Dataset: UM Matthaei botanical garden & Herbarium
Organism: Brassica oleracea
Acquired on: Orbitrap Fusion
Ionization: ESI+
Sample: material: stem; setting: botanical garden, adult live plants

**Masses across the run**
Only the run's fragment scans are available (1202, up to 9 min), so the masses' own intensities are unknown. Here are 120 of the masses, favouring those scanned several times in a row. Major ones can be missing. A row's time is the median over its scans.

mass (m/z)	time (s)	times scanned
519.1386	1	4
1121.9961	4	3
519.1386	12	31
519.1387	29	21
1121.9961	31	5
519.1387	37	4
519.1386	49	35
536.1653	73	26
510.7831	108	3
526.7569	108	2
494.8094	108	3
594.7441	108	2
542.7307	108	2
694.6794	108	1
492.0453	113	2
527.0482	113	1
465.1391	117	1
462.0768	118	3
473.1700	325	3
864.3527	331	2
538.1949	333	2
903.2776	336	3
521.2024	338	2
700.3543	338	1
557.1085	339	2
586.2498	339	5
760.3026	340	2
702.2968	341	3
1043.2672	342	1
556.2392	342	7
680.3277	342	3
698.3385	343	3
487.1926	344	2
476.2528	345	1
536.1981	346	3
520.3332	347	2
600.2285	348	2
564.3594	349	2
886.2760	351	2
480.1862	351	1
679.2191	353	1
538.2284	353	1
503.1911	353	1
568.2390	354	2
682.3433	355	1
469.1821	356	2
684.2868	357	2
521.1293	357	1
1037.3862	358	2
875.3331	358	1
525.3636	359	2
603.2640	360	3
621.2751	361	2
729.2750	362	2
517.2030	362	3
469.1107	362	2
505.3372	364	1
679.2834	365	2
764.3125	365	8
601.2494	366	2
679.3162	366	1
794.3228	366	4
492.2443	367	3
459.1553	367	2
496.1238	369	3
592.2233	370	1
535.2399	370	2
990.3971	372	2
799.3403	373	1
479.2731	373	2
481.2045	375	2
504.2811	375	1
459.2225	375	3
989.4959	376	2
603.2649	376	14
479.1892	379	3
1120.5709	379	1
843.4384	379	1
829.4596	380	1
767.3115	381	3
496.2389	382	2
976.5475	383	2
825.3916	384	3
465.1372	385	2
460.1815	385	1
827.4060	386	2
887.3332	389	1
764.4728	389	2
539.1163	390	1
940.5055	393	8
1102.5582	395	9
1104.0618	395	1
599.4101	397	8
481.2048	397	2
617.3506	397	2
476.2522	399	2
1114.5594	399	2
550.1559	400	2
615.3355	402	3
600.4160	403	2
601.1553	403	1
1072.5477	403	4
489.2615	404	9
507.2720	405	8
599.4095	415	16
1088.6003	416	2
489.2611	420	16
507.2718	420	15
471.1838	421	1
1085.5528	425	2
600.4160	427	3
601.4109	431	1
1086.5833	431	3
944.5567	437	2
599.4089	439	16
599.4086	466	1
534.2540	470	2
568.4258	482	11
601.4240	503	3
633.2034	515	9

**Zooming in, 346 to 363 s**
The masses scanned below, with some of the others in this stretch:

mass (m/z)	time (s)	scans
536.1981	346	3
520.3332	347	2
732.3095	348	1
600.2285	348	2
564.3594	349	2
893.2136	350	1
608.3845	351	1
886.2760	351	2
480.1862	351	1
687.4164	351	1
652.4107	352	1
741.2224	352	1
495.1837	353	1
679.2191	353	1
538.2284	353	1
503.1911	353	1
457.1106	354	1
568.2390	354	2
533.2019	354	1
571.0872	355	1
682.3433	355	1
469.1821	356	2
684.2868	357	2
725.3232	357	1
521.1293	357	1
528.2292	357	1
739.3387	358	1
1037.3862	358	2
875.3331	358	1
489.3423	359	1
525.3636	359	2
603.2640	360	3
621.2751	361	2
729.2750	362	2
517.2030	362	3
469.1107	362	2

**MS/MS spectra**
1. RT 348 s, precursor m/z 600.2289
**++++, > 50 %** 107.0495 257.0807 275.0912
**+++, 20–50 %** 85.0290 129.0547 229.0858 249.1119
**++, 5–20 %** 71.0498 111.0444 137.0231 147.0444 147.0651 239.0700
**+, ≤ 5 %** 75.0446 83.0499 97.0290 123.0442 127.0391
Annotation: C27H38NO14+; most likely C27H34O14 as [M+NH4]+. No structure assigned.
Peak assignments: 71.0498 C4H7O+; 85.0290 C4H5O2+; 107.0495 C7H7O+; 111.0444 C6H7O2+; 129.0547 C6H9O3+; 137.0231 C7H5O3+; 147.0444 C9H7O2+; 147.0651 C6H11O4+; 229.0858 C14H13O3+; 239.0700 C15H11O3+; 249.1119 C14H17O4+; 257.0807 C15H13O4+; 275.0912 C15H15O5+

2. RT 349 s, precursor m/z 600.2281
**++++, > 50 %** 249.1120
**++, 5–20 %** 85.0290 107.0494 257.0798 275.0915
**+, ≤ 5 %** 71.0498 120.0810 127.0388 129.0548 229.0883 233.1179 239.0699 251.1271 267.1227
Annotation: C27H38NO14+; most likely C27H34O14 as [M+NH4]+. No structure assigned. A better scan would help confirm this.
Peak assignments: 85.0290 C4H5O2+; 107.0494 C7H7O+; 129.0548 C6H9O3+; 249.1120 C14H17O4+; 275.0915 C15H15O5+

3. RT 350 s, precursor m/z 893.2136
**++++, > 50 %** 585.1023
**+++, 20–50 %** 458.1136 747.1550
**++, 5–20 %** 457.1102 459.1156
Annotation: Best ion formula, uncertain: C43H41O21+. Class: Flavonoids.
Peak assignments: 458.1136 C30H18O5+•; 585.1023 C31H21O12+; 747.1550 C37H31O17+

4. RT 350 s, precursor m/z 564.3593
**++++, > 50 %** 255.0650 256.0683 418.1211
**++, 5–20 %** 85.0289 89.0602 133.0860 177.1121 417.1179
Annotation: Composition C24H54NO13+; not identified further. A better scan would help confirm this.

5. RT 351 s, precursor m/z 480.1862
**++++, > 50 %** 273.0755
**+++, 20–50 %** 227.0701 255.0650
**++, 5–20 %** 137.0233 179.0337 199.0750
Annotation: C23H30NO10+; most likely C23H26O10 as [M+NH4]+. No structure assigned.
Peak assignments: 137.0233 C7H5O3+; 179.0337 C9H7O4+; 199.0750 C13H11O2+; 227.0701 C14H11O3+; 255.0650 C15H11O4+; 273.0755 C15H13O5+

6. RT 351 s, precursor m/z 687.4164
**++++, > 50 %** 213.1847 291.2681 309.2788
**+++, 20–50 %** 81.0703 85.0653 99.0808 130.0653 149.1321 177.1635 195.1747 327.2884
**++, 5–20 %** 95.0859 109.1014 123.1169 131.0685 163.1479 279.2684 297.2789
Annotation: By mass alone: 163.1479 C12H19+, 149.1321 C11H17+, 130.0653 C9H8N+, 123.1169 C9H15+, 109.1014 C8H13+, 99.0808 C6H11O+, 95.0859 C7H11+, 85.0653 C5H9O+, 81.0703 C6H9+. Formula candidates: C45H55N2O4+, score 0.21.

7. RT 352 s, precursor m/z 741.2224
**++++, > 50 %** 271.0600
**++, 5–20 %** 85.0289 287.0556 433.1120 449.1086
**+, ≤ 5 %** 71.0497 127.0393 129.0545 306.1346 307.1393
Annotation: C33H41O19+; most likely C33H40O19 as [M+H]+. No structure assigned.
Peak assignments: 71.0497 C4H7O+; 85.0289 C4H5O2+; 271.0600 C15H11O5+; 287.0556 C15H11O6+; 433.1120 C21H21O10+; 449.1086 C21H21O11+

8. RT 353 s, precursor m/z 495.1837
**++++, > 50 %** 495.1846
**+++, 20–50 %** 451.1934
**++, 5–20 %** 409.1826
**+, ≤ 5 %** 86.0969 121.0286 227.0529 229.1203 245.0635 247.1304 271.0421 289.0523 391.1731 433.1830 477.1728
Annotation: C22H32NaO11+; most likely C22H32O11 as [M+Na]+. No structure assigned.
Peak assignments: 245.0635 C8H14NaO7+; 247.1304 C13H20NaO3+; 271.0421 C9H12NaO8+; 289.0523 C9H14NaO9+; 409.1826 C19H30NaO8+ (loss of C3H2O3); 433.1830 C21H30NaO8+ (loss of CH2O3); 451.1934 C21H32NaO9+ (loss of CO2); 495.1846 C22H32NaO11+ precursor

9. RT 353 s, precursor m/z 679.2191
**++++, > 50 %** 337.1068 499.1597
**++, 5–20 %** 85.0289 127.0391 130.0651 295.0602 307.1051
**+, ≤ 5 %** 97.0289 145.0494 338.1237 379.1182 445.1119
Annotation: By mass alone: 130.0651 C9H8N+, 127.0391 C6H7O3+, 85.0289 C4H5O2+.

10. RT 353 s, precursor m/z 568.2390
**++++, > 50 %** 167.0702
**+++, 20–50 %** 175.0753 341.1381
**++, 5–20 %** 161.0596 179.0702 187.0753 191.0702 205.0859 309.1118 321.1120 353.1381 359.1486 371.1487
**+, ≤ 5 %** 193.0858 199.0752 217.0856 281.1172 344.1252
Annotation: Tentatively Scorzonoside, COc1cc(C2Oc3c(OC)cc(C=CCO)cc3C2CO)cc(OC)c1OC1OC(CO)C(O)C(O)C1O or a related isomer (C27H34O12, [M+NH4]+). Class: 2-arylbenzofuran flavonoids.
Structure candidates for C27H34O12 [M+NH4]+, most likely first: Scorzonoside, COc1cc(C2Oc3c(OC)cc(C=CCO)cc3C2CO)cc(OC)c1OC1OC(CO)C(O)C(O)C1O, p=13%; COc1cc(C2Oc3c(OC)cc(C=CCO)cc3C2COC2OC(CO)C(O)C(O)C2O)cc(OC)c1O, p=4%; something else, p=83%
Peak assignments: 161.0596 C10H9O2+; 167.0702 C9H11O3+; 175.0753 C11H11O2+; 179.0702 C10H11O3+; 187.0753 C12H11O2+; 191.0702 C11H11O3+; 205.0859 C12H13O3+; 281.1172 C18H17O3+; 309.1118 C19H17O4+; 341.1381 C20H21O5+; 359.1486 C20H23O6+; 371.1487 C21H23O6+

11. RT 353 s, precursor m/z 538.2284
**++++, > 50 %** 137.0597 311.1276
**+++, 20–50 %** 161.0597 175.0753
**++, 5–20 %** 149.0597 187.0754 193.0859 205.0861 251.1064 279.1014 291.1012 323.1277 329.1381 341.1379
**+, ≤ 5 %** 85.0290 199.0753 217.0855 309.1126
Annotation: Tentatively COc1cc(C2Oc3c(OC)cc(C=CCO)cc3C2COC2OC(CO)C(O)C(O)C2O)ccc1O or a related isomer (C26H32O11, [M+NH4]+).
Peak assignments: 137.0597 C8H9O2+; 149.0597 C9H9O2+; 161.0597 C10H9O2+; 175.0753 C11H11O2+; 187.0754 C12H11O2+; 193.0859 C11H13O3+; 205.0861 C12H13O3+; 251.1064 C17H15O2+; 279.1014 C18H15O3+; 291.1012 C19H15O3+; 311.1276 C19H19O4+; 329.1381 C19H21O5+; 341.1379 C20H21O5+

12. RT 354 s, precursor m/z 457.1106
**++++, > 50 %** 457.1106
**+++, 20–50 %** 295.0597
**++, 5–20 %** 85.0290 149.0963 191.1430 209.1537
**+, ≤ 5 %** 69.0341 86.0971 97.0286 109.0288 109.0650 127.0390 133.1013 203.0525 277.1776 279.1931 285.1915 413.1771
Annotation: By mass alone: 149.0963 C10H13O+, 127.0390 C6H7O3+, 109.0650 C7H9O+, 109.0288 C6H5O2+, 97.0286 C5H5O2+, 85.0290 C4H5O2+.

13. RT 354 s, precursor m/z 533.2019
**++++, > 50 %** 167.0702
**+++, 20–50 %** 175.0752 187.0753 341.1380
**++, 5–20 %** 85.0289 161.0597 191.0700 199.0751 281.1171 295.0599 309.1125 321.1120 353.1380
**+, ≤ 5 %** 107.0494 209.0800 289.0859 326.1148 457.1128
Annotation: Comes out with scan 10, and the two masses fit one molecule, C27H34O12, as [M+NH4]+ there and [M+H-H2O]+ here. So this ion is probably C27H33O11+.
Peak assignments: 85.0289 C4H5O2+; 161.0597 C10H9O2+; 167.0702 C9H11O3+; 175.0752 C11H11O2+; 187.0753 C12H11O2+; 191.0700 C11H11O3+; 199.0751 C13H11O2+; 281.1171 C18H17O3+; 289.0859 C19H13O3+; 309.1125 C19H17O4+; 321.1120 C20H17O4+; 341.1380 C20H21O5+; 353.1380 C21H21O5+

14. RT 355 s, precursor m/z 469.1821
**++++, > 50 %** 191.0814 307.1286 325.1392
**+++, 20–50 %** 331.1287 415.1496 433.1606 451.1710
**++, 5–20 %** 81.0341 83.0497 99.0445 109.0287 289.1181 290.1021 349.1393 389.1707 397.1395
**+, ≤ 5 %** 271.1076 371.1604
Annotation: Best ion formula, uncertain: C21H29N2O10+.
Peak assignments: 81.0341 C5H5O+; 83.0497 C5H7O+; 99.0445 C5H7O2+; 109.0287 C6H5O2+; 191.0814 C10H11N2O2+; 271.1076 C15H15N2O3+; 289.1181 C15H17N2O4+; 290.1021 C15H16NO5+; 307.1286 C15H19N2O5+; 325.1392 C15H21N2O6+; 331.1287 C17H19N2O5+; 349.1393 C17H21N2O6+; 371.1604 C20H23N2O5+; 389.1707 C20H25N2O6+ (loss of CH4O4); 397.1395 C21H21N2O6+; 415.1496 C21H23N2O7+ (loss of 3 H2O); 433.1606 C21H25N2O8+ (loss of 2 H2O); 451.1710 C21H27N2O9+ (loss of H2O)

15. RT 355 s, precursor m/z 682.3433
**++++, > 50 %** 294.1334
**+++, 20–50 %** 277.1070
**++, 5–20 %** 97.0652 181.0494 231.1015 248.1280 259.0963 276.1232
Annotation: Formula candidates: C34H52NO13+, score 0.68. Top candidate: [M+NH4]+ of C34H48O13. Under C34H52NO13+: assigned ions: 294.1334 C15H20NO5+, 277.1070 C15H17O5+, 276.1232 C15H18NO4+, 259.0963 C15H15O4+, 248.1280 C14H18NO3+, 231.1015 C14H15O3+, 181.0494 C9H9O4+, 97.0652 C6H9O+.

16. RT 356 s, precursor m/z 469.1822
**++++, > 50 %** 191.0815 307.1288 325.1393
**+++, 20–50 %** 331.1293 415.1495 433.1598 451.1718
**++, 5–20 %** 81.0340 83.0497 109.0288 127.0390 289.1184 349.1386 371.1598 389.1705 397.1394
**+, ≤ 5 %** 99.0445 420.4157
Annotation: Best ion formula, uncertain: C21H29N2O10+.
Peak assignments: 81.0340 C5H5O+; 83.0497 C5H7O+; 99.0445 C5H7O2+; 109.0288 C6H5O2+; 127.0390 C6H7O3+; 191.0815 C10H11N2O2+; 289.1184 C15H17N2O4+; 307.1288 C15H19N2O5+; 325.1393 C15H21N2O6+; 331.1293 C17H19N2O5+; 349.1386 C17H21N2O6+; 371.1598 C20H23N2O5+; 389.1705 C20H25N2O6+ (loss of CH4O4); 397.1394 C21H21N2O6+; 415.1495 C21H23N2O7+ (loss of 3 H2O); 433.1598 C21H25N2O8+ (loss of 2 H2O); 451.1718 C21H27N2O9+ (loss of H2O)

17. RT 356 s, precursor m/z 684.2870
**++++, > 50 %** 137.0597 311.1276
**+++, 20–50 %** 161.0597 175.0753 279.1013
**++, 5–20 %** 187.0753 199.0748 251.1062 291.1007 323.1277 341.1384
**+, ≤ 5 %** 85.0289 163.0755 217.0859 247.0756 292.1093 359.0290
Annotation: C32H46NO15+; most likely C32H42O15 as [M+NH4]+. No structure assigned.
Structure candidates for C32H42O15 [M+NH4]+, most likely first: COc1cc(C2Oc3c(OC)cc(C=CCOC4OC(COC5OC(C)C(O)C(O)C5O)C(O)C(O)C4O)cc3C2CO)ccc1O (in silico), p=6%; COc1cc(C2Oc3c(OC)cc(C=CCOC4OC(CO)C(O)C(O)C4O)cc3C2COC2OC(C)C(O)C(O)C2O)ccc1O (in silico), p=4%; something else, p=90%
Peak assignments: 137.0597 C8H9O2+; 161.0597 C10H9O2+; 175.0753 C11H11O2+; 187.0753 C12H11O2+; 199.0748 C13H11O2+; 251.1062 C17H15O2+; 279.1013 C18H15O3+; 311.1276 C19H19O4+; 323.1277 C20H19O4+; 341.1384 C20H21O5+

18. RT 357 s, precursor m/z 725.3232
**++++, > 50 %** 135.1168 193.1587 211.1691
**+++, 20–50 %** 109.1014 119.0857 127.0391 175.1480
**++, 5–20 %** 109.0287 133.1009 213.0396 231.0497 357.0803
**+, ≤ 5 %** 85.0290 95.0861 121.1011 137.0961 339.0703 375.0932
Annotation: Best ion formula, uncertain: C32H53O18+.
Peak assignments: 85.0290 C4H5O2+; 95.0861 C7H11+; 109.0287 C6H5O2+; 109.1014 C8H13+; 119.0857 C9H11+; 121.1011 C9H13+; 127.0391 C6H7O3+; 133.1009 C10H13+; 135.1168 C10H15+; 137.0961 C9H13O+; 175.1480 C13H19+; 193.1587 C13H21O+; 211.1691 C13H23O2+; 213.0396 C9H9O6+; 231.0497 C9H11O7+; 339.0703 C15H15O9+; 375.0932 C15H19O11+

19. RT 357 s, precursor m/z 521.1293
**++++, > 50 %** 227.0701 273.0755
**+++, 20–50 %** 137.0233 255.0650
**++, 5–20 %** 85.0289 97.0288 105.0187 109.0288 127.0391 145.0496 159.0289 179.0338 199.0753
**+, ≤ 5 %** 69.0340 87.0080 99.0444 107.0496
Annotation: Composition C24H25O13+; not identified further. Class: Flavonoids.
Peak assignments: 85.0289 C4H5O2+; 97.0288 C5H5O2+; 105.0187 C3H5O4+; 107.0496 C7H7O+; 109.0288 C6H5O2+; 127.0391 C6H7O3+; 137.0233 C7H5O3+; 145.0496 C6H9O4+; 159.0289 C6H7O5+; 179.0338 C9H7O4+; 199.0753 C13H11O2+; 227.0701 C14H11O3+; 255.0650 C15H11O4+; 273.0755 C15H13O5+

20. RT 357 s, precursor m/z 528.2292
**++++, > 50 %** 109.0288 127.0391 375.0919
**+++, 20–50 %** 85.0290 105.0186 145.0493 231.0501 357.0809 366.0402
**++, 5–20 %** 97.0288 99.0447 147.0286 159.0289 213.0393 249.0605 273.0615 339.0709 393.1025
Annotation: C21H38NO14+; most likely C21H34O14 as [M+NH4]+. No structure assigned.
Peak assignments: 85.0290 C4H5O2+; 97.0288 C5H5O2+; 99.0447 C5H7O2+; 105.0186 C3H5O4+; 109.0288 C6H5O2+; 127.0391 C6H7O3+; 145.0493 C6H9O4+; 147.0286 C5H7O5+; 159.0289 C6H7O5+; 213.0393 C9H9O6+; 231.0501 C9H11O7+; 249.0605 C9H13O8+; 273.0615 C11H13O8+

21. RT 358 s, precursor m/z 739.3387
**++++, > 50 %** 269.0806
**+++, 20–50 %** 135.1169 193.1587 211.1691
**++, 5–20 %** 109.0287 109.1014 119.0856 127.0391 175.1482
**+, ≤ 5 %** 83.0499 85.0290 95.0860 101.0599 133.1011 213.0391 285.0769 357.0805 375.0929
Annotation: Best ion formula, uncertain: C33H55O18+.
Peak assignments: 109.0287 C6H5O2+; 109.1014 C8H13+; 119.0856 C9H11+; 127.0391 C6H7O3+; 135.1169 C10H15+; 175.1482 C13H19+; 193.1587 C13H21O+; 211.1691 C13H23O2+; 269.0806 C16H13O4+

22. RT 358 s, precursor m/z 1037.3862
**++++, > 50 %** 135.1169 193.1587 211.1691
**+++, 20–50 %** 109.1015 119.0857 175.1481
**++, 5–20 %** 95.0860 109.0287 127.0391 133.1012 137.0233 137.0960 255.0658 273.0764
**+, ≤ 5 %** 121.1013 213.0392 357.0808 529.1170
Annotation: By mass alone: 137.0960 C9H13O+, 135.1169 C10H15+, 133.1012 C10H13+, 127.0391 C6H7O3+, 119.0857 C9H11+, 109.1015 C8H13+, 109.0287 C6H5O2+, 95.0860 C7H11+.

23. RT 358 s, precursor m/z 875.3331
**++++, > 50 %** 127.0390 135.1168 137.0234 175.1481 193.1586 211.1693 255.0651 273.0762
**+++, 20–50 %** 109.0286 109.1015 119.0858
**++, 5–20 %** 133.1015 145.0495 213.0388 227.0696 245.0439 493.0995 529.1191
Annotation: By mass alone: 145.0495 C6H9O4+, 135.1168 C10H15+, 133.1015 C10H13+, 127.0390 C6H7O3+, 119.0858 C9H11+, 109.1015 C8H13+, 109.0286 C6H5O2+.

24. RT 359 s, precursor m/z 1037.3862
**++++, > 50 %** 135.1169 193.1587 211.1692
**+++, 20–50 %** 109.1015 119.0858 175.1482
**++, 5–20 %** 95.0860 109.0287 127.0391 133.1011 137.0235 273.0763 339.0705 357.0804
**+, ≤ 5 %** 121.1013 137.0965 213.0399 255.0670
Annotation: By mass alone: 135.1169 C10H15+, 133.1011 C10H13+, 127.0391 C6H7O3+, 119.0858 C9H11+, 109.1015 C8H13+, 109.0287 C6H5O2+, 95.0860 C7H11+.

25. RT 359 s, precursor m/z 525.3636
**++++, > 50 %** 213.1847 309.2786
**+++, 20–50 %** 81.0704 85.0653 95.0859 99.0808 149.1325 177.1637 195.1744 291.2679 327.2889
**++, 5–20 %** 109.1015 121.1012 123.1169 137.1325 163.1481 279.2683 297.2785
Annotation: C26H53O10+; most likely C26H52O10 as [M+H]+. No structure assigned.
Peak assignments: 81.0704 C6H9+; 85.0653 C5H9O+; 95.0859 C7H11+; 99.0808 C6H11O+; 109.1015 C8H13+; 121.1012 C9H13+; 123.1169 C9H15+; 137.1325 C10H17+; 149.1325 C11H17+; 163.1481 C12H19+; 177.1637 C13H21+; 195.1744 C13H23O+; 213.1847 C13H25O2+; 279.2683 C19H35O+; 297.2785 C19H37O2+; 327.2889 C20H39O3+

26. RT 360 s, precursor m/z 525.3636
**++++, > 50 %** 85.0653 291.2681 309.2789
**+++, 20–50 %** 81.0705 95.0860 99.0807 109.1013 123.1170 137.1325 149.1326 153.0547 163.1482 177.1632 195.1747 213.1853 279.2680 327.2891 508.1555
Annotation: C26H53O10+; most likely C26H52O10 as [M+H]+. No structure assigned. A better scan would help confirm this.
Peak assignments: 81.0705 C6H9+; 85.0653 C5H9O+; 95.0860 C7H11+; 99.0807 C6H11O+; 109.1013 C8H13+; 123.1170 C9H15+; 137.1325 C10H17+; 149.1326 C11H17+; 153.0547 C8H9O3+; 163.1482 C12H19+; 177.1632 C13H21+; 195.1747 C13H23O+; 213.1853 C13H25O2+; 279.2680 C19H35O+; 327.2891 C20H39O3+

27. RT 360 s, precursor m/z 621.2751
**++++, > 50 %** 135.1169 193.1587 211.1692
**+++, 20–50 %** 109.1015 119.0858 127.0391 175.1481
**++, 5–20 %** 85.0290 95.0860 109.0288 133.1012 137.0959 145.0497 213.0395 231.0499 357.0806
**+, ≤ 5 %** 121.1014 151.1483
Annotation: C28H45O15+; most likely C28H44O15 as [M+H]+. No structure assigned.
Peak assignments: 85.0290 C4H5O2+; 95.0860 C7H11+; 109.0288 C6H5O2+; 109.1015 C8H13+; 119.0858 C9H11+; 121.1014 C9H13+; 127.0391 C6H7O3+; 133.1012 C10H13+; 135.1169 C10H15+; 137.0959 C9H13O+; 145.0497 C6H9O4+; 175.1481 C13H19+; 193.1587 C13H21O+; 211.1692 C13H23O2+; 213.0395 C9H9O6+; 231.0499 C9H11O7+; 357.0806 C15H17O10+

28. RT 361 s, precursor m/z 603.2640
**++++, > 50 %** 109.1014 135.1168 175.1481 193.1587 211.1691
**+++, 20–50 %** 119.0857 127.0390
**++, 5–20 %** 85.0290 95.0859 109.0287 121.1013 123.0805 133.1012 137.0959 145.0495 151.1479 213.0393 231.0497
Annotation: Appears at about the same time as scan 27, and the two masses fit one molecule, C28H44O15, as [M+H]+ there and [M+H-H2O]+ here. That would make the ion C28H43O14+.
Peak assignments: 85.0290 C4H5O2+; 95.0859 C7H11+; 109.0287 C6H5O2+; 109.1014 C8H13+; 119.0857 C9H11+; 121.1013 C9H13+; 123.0805 C8H11O+; 127.0390 C6H7O3+; 133.1012 C10H13+; 135.1168 C10H15+; 137.0959 C9H13O+; 145.0495 C6H9O4+; 151.1479 C11H19+; 175.1481 C13H19+; 193.1587 C13H21O+; 211.1691 C13H23O2+; 213.0393 C9H9O6+; 231.0497 C9H11O7+

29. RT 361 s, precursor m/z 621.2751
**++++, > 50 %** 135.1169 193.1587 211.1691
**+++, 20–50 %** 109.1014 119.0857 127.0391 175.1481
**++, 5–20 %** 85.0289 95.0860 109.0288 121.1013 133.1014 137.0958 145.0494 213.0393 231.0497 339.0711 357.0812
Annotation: C28H45O15+; most likely C28H44O15 as [M+H]+. No structure assigned.
Peak assignments: 85.0289 C4H5O2+; 95.0860 C7H11+; 109.0288 C6H5O2+; 109.1014 C8H13+; 119.0857 C9H11+; 121.1013 C9H13+; 127.0391 C6H7O3+; 133.1014 C10H13+; 135.1169 C10H15+; 137.0958 C9H13O+; 145.0494 C6H9O4+; 175.1481 C13H19+; 193.1587 C13H21O+; 211.1691 C13H23O2+; 213.0393 C9H9O6+; 231.0497 C9H11O7+; 339.0711 C15H15O9+; 357.0812 C15H17O10+

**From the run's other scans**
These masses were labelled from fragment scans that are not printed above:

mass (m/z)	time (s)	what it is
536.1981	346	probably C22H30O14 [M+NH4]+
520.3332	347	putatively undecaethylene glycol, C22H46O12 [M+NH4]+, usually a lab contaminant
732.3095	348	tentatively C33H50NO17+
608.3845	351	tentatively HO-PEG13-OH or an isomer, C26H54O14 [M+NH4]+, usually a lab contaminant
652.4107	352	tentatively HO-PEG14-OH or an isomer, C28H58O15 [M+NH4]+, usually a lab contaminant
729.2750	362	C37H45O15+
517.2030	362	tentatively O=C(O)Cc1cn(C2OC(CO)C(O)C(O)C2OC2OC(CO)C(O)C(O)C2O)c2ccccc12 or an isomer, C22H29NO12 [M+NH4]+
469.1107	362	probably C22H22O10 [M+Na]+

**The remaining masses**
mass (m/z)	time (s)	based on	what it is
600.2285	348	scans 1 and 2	probably C27H34O14 [M+NH4]+
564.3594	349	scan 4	probably C24H54NO13+
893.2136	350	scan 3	tentatively C43H41O21+
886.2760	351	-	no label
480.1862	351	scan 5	probably C23H26O10 [M+NH4]+
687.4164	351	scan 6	no label
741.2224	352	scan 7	probably C33H40O19 [M+H]+
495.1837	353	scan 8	probably C22H32O11 [M+Na]+
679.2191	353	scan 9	no label
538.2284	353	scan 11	tentatively COc1cc(C2Oc3c(OC)cc(C=CCO)cc3C2COC2OC(CO)C(O)C(O)C2O)ccc1O or an isomer, C26H32O11 [M+NH4]+
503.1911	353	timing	probably [M+H-H2O]+ of the molecule that gives 538.2284 (C26H32O11)
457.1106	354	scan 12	no label
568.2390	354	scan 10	tentatively Scorzonoside or an isomer, C27H34O12 [M+NH4]+
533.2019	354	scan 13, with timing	probably [M+H-H2O]+ of the molecule that gives 568.2390 (tentatively Scorzonoside or an isomer)
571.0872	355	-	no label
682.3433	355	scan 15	no label
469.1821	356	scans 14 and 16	tentatively C21H29N2O10+
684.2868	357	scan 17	probably C32H42O15 [M+NH4]+
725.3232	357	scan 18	tentatively C32H53O18+
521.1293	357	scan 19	C24H25O13+
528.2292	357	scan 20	probably C21H34O14 [M+NH4]+
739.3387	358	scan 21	tentatively C33H55O18+
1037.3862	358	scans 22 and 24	no label
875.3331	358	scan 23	no label
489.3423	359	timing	probably [M+H-2H2O]+ of the molecule that gives 525.3636 (C26H52O10)
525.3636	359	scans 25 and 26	probably C26H52O10 [M+H]+
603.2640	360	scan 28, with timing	probably [M+H-H2O]+ of the molecule that gives 621.2751 (C28H44O15)
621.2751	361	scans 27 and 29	probably C28H44O15 [M+H]+

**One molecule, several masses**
- At 353 s, 2 masses probably come from one molecule, tentatively COc1cc(C2Oc3c(OC)cc(C=CCO)cc3C2COC2OC(CO)C(O)C(O)C2O)ccc1O or an isomer (C26H32O11): 538.2284 [M+NH4]+ and 503.1911 [M+H-H2O]+.
- At 354 s, 2 masses probably come from one molecule, tentatively Scorzonoside or an isomer (C27H34O12): 568.2390 [M+NH4]+ and 533.2019 [M+H-H2O]+.
- At 359 s, 2 masses probably come from one molecule, C26H52O10: 525.3636 [M+H]+ and 489.3423 [M+H-2H2O]+.
- At 361 s, 2 masses probably come from one molecule, C28H44O15: 621.2751 [M+H]+ and 603.2640 [M+H-H2O]+.